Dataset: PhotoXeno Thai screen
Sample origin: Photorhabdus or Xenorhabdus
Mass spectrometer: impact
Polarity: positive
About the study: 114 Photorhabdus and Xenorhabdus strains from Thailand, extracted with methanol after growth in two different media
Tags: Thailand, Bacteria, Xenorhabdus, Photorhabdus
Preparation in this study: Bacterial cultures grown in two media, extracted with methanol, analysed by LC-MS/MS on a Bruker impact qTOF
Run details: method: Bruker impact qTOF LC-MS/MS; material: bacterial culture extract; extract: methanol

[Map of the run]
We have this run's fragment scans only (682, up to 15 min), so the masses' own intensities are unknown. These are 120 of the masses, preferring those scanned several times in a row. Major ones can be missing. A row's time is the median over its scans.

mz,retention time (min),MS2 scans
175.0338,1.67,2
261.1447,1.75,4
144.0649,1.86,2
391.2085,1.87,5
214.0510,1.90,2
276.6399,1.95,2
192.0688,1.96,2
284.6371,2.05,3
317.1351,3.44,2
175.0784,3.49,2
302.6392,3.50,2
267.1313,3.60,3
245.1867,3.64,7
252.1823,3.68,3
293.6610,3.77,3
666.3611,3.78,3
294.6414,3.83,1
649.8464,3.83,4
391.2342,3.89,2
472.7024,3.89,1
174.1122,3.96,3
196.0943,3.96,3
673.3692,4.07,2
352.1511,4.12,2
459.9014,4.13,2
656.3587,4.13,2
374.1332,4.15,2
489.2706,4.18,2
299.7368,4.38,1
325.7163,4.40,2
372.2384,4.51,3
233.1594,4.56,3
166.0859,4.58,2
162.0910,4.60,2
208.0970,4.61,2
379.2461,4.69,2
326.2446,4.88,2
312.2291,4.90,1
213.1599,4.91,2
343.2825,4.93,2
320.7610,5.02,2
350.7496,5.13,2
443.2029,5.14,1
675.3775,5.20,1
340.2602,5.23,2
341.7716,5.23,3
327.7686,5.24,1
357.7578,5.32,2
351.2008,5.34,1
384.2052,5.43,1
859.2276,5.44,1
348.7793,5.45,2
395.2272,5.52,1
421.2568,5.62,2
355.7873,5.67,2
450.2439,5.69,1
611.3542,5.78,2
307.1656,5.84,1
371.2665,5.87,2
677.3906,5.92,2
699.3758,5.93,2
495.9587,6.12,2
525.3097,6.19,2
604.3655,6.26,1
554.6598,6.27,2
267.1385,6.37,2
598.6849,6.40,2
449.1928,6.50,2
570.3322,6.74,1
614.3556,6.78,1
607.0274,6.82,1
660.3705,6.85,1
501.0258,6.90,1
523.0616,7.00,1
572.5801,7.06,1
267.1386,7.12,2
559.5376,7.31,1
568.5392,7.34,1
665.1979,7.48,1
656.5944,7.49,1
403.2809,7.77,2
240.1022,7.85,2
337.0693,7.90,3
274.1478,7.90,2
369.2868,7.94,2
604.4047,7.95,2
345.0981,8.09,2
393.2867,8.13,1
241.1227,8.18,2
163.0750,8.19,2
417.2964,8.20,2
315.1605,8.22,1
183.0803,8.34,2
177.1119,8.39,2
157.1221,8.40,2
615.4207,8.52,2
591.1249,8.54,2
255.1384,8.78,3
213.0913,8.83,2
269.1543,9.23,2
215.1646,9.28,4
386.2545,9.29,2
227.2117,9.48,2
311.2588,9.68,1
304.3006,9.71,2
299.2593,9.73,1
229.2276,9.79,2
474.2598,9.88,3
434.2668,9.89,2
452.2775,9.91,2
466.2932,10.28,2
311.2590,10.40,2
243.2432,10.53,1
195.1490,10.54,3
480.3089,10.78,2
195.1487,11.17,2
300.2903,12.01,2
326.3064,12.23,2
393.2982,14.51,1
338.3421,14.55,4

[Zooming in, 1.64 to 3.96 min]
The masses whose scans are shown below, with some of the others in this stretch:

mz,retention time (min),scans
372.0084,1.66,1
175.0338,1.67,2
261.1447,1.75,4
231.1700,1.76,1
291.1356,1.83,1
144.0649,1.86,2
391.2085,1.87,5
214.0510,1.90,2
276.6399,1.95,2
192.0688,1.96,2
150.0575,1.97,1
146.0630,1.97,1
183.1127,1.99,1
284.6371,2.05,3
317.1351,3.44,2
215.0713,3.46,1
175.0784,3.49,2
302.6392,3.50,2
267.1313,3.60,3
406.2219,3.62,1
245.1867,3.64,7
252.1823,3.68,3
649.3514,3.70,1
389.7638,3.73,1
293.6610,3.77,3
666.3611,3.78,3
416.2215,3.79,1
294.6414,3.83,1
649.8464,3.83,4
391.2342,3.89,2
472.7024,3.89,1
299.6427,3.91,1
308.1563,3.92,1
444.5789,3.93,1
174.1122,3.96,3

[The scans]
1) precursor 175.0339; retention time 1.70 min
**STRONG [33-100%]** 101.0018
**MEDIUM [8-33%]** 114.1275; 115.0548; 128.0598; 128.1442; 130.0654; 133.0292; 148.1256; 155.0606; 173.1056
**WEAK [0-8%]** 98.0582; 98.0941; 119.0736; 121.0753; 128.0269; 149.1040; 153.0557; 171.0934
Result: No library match. Formula: undetermined.

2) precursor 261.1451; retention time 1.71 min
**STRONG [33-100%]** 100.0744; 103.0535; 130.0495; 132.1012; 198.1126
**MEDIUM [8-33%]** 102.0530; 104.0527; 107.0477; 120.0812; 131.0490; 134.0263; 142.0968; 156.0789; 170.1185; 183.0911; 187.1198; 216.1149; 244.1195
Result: Ion formula probably C11H21N2O5+. This scan alone may not settle the call.
Candidates for C11H20N2O5 [M+H]+, with the chance of each: gamma-Glu-Ile, CCC(C)C(NC(=O)CCC(N)C(=O)O)C(=O)O (0.20); 2-[[(4S)-4-amino-4-carboxybutanoyl]amino]hexanoic acid, CCCCC(NC(=O)CCC(N)C(=O)O)C(=O)O (0.14); gamma-Glutamylleucine, CC(C)CC(NC(=O)CCC(N)C(=O)O)C(=O)O (0.06); other (0.60)
Fragment ions: 198.1126 = C10H16NO3+ loss of CH5NO2; 170.1185 = C9H16NO2+ loss of C2H5NO3; 132.1012 = C6H14NO2+ loss of C5H7NO3; 131.0490 = C9H7O+; 130.0495 = C5H8NO3+ loss of C6H13NO2; 120.0812 = C8H10N+; 107.0477 = C7H7O+; 103.0535 = C8H7+; 102.0530 = C4H8NO2+ loss of C7H13NO3; 100.0744 = C5H10NO+ loss of C6H11NO4

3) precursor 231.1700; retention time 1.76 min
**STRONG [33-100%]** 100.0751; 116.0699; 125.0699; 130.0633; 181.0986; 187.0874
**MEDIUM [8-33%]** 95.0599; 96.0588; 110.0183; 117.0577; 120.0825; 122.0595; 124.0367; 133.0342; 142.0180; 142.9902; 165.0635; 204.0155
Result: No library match. Formula: undetermined. Fragments with one fitting formula: 116.0699 C5H10NO2+.

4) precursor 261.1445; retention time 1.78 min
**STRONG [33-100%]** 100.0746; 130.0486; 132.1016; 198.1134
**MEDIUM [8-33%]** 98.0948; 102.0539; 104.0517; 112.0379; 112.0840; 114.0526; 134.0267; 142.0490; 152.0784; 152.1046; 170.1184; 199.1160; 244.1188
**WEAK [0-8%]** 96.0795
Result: Ion formula probably C11H21N2O5+.
Candidates for C11H20N2O5 [M+H]+, with the chance of each: gamma-Glu-Ile, CCC(C)C(NC(=O)CCC(N)C(=O)O)C(=O)O (0.19); 2-[[(4S)-4-amino-4-carboxybutanoyl]amino]hexanoic acid, CCCCC(NC(=O)CCC(N)C(=O)O)C(=O)O (0.11); gamma-Glutamylleucine, CC(C)CC(NC(=O)CCC(N)C(=O)O)C(=O)O (0.08); other (0.62)
Fragment ions: 244.1188 = C11H18NO5+ loss of NH3; 198.1134 = C10H16NO3+ loss of CH5NO2; 170.1184 = C9H16NO2+ loss of C2H5NO3; 152.1046 = C9H14NO+ loss of C2H7NO4; 142.0490 = C6H8NO3+ loss of C5H13NO2; 132.1016 = C6H14NO2+ loss of C5H7NO3; 130.0486 = C5H8NO3+ loss of C6H13NO2; 114.0526 = C5H8NO2+ loss of C6H13NO3; 112.0379 = C5H6NO2+ loss of C6H15NO3; 102.0539 = C4H8NO2+ loss of C7H13NO3; 100.0746 = C5H10NO+ loss of C6H11NO4; 98.0948 = C6H12N+ loss of C5H9NO5; 96.0795 = C6H10N+ loss of C5H11NO5

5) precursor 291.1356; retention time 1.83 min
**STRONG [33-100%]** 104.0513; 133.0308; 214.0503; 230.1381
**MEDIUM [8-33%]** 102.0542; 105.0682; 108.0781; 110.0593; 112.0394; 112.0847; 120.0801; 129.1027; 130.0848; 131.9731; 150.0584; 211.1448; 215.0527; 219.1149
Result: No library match. Ranked ion formulas (unconfirmed): C12H23N2O4S+, score 0.15. Fragments with one fitting formula: 112.0394 C5H6NO2+, 102.0542 C4H8NO2+.

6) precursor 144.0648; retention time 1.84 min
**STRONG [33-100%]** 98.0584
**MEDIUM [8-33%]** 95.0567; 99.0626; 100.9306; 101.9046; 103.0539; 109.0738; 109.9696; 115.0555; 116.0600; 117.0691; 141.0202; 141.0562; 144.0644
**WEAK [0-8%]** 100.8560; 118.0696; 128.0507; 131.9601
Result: Ion formula probably C6H10NO3+.

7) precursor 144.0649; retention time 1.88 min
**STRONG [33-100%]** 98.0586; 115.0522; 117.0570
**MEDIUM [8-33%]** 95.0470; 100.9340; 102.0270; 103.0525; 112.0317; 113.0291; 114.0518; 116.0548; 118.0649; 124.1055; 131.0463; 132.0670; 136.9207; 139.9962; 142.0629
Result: Ion formula probably C6H10NO3+. Some main peaks are unassigned, so the spectrum may be mixed.

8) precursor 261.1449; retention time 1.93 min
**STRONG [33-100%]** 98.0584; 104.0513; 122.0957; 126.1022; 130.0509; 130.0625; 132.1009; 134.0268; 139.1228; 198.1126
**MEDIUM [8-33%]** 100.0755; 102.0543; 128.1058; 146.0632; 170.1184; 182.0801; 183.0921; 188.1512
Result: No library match. Formula: undetermined. Fragments with one fitting formula: 170.1184 C9H16NO2+, 139.1228 C8H15N2+, 102.0543 C4H8NO2+.

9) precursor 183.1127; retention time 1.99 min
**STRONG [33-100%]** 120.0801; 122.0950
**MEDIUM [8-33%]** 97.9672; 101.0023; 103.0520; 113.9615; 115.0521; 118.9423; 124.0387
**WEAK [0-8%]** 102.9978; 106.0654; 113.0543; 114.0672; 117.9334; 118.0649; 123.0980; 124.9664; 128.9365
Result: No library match. Ranked ion formulas (unconfirmed): C9H15N2O2+, score 0.19. Neutral losses: C3H9N to 124.0387.

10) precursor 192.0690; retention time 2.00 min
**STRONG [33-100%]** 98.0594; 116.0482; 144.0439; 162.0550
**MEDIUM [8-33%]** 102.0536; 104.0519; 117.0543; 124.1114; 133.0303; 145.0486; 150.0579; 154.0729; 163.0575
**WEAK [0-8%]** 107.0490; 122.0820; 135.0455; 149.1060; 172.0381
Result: The ion is C7H14NO3S+.

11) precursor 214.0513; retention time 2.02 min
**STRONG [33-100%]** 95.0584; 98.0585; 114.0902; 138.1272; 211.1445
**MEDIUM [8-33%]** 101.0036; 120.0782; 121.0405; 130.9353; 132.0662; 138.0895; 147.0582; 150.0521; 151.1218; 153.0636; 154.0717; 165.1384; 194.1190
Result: The ion is C7H13NNaO3S+. Another ion of the same compound would help confirm this. Some main peaks are unassigned, so the spectrum may be mixed.

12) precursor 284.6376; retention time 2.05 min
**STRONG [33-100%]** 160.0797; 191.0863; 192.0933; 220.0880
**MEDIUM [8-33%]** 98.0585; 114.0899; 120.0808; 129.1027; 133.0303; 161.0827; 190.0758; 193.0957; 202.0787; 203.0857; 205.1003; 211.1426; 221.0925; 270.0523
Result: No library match. Formula: undetermined.

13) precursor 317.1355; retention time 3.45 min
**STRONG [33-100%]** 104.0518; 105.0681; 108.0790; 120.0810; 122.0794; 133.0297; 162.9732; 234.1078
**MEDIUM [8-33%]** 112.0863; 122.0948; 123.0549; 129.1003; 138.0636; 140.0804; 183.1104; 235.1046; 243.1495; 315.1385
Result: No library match. Formula: undetermined. Fragments with one fitting formula: 122.0794 C4H12NO3+.

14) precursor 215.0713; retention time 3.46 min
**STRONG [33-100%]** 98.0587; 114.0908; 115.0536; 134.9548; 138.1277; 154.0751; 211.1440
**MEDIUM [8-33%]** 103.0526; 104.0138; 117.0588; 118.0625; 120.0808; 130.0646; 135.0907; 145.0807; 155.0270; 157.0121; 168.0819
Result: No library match. Formula: undetermined.

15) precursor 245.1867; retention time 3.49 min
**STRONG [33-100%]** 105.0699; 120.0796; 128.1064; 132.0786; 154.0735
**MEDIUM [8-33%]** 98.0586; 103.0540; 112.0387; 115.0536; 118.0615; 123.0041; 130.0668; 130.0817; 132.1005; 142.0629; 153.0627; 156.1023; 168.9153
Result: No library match. Formula: undetermined.

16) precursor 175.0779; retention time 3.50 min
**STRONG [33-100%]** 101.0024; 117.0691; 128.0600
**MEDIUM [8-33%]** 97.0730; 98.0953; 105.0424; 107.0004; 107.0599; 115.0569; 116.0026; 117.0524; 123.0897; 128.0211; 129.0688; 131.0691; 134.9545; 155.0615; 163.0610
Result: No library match. Formula: undetermined. Neutral losses: C2H4O2 to 115.0569. Fragments with one fitting formula: 98.0953 C6H12N+.

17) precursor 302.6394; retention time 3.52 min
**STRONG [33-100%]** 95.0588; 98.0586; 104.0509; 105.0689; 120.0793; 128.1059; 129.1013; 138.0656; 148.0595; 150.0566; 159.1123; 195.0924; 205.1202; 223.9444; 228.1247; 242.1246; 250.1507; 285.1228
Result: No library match. Formula: undetermined.

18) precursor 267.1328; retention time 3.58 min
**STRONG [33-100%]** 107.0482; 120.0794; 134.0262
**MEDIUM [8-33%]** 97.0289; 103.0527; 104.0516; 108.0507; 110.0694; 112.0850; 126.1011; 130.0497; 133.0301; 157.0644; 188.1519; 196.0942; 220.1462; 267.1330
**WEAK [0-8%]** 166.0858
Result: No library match. Formula: undetermined.

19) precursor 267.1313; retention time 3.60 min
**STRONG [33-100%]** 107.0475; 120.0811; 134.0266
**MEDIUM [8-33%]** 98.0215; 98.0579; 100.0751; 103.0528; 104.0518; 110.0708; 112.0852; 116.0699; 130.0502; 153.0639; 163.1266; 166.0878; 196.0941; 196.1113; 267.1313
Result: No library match. Formula: undetermined. Fragments with one fitting formula: 116.0699 C5H10NO2+.

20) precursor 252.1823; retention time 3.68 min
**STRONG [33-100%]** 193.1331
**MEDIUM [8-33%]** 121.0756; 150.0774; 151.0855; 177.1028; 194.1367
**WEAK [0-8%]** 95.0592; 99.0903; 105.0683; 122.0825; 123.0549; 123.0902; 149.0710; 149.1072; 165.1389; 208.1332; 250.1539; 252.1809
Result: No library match. Formula: undetermined.

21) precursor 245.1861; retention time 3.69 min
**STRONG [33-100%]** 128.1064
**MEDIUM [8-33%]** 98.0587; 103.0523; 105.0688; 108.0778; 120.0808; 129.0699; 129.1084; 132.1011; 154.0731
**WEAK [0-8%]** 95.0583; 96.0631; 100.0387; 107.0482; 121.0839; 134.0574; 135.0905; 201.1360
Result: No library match. Ranked ion formulas (unconfirmed): C12H25N2O3+, score 0.10.

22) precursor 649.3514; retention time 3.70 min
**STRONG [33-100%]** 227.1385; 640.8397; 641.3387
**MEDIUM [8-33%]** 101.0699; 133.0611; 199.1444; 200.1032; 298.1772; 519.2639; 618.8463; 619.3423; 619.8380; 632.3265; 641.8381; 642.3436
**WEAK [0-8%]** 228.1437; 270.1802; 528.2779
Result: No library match. Formula: undetermined. Neutral losses: CH2O to 619.3423. Fragments with one fitting formula: 101.0699 C4H9N2O+.

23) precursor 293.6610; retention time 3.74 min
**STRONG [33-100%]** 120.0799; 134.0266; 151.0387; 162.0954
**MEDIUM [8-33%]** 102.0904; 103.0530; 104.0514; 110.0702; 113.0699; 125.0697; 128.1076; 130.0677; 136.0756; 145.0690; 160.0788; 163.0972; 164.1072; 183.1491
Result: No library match. Formula: undetermined.

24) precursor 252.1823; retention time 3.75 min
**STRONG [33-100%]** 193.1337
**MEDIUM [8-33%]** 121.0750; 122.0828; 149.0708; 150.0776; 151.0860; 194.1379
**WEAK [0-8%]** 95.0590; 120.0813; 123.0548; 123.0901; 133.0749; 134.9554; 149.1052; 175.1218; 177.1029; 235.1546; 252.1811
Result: Ion formula probably C12H22N5O+. This scan alone may not settle the call.
Candidates for C12H21N5O [M+H]+, with the chance of each: CC(C)C1C(=O)C(CCCNC(=N)N)=NC=C1N (0.12); CCC(C)c1ncc(CCCNC(=N)N)[nH]c1=O (in silico) (0.05); Arglecin, CC(C)Cc1ncc(CCCNC(=N)N)[nH]c1=O (0.04); other (0.79)
Fragment ions: 252.1811 = C12H22N5O+ precursor; 235.1546 = C12H19N4O+ loss of NH3; 193.1337 = C11H17N2O+ loss of CH5N3; 151.0860 = C8H11N2O+ loss of C4H11N3; 150.0776 = C6H8N5+ loss of C6H14O; 149.0708 = C8H9N2O+ loss of C4H13N3; 123.0901 = C7H11N2+ loss of C5H11N3O; 123.0548 = C6H7N2O+ loss of C6H15N3; 121.0750 = C7H9N2+ loss of C5H13N3O; 95.0590 = C5H7N2+ loss of C7H15N3O

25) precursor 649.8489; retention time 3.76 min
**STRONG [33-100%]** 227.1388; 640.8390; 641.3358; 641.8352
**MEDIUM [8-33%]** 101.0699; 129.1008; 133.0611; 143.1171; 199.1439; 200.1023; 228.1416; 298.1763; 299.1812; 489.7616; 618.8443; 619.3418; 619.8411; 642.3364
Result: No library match. Formula: undetermined. Neutral losses: CH2O to 619.8411. Fragments with one fitting formula: 101.0699 C4H9N2O+.

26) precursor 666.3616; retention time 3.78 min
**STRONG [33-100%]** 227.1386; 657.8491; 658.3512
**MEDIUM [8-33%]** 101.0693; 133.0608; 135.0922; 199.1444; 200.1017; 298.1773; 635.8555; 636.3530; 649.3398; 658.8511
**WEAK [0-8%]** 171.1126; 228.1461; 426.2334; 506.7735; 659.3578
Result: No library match. Formula: undetermined. Neutral losses: CH2O to 636.3530. Fragments with one fitting formula: 101.0693 C4H9N2O+.

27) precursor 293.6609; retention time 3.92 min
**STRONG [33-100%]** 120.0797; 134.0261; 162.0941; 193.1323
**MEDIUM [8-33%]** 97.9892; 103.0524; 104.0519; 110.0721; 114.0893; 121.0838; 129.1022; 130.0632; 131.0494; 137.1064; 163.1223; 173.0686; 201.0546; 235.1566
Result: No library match. Formula: undetermined.

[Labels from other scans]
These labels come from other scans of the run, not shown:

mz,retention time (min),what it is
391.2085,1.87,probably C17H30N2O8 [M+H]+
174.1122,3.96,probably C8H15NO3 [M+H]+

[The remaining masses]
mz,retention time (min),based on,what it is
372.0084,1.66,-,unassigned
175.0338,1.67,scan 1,unassigned
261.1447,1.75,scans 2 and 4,tentatively C11H21N2O5+
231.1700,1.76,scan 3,unassigned
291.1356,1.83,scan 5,unassigned
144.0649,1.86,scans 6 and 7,tentatively C6H10NO3+
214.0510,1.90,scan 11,probably C7H13NNaO3S+ (the spectrum may be mixed)
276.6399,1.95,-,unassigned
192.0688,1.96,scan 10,probably C7H14NO3S+
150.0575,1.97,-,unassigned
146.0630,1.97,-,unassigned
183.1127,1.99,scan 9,unassigned
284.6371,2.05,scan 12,unassigned
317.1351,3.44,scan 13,unassigned
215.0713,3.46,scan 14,unassigned
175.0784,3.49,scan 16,unassigned
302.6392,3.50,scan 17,unassigned
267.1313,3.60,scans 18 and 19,unassigned
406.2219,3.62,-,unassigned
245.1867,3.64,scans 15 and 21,unassigned
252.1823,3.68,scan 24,tentatively C12H22N5O+
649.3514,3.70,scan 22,unassigned
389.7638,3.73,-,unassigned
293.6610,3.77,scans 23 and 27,unassigned
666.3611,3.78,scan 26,unassigned
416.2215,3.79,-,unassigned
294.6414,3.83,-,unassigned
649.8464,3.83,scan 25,unassigned
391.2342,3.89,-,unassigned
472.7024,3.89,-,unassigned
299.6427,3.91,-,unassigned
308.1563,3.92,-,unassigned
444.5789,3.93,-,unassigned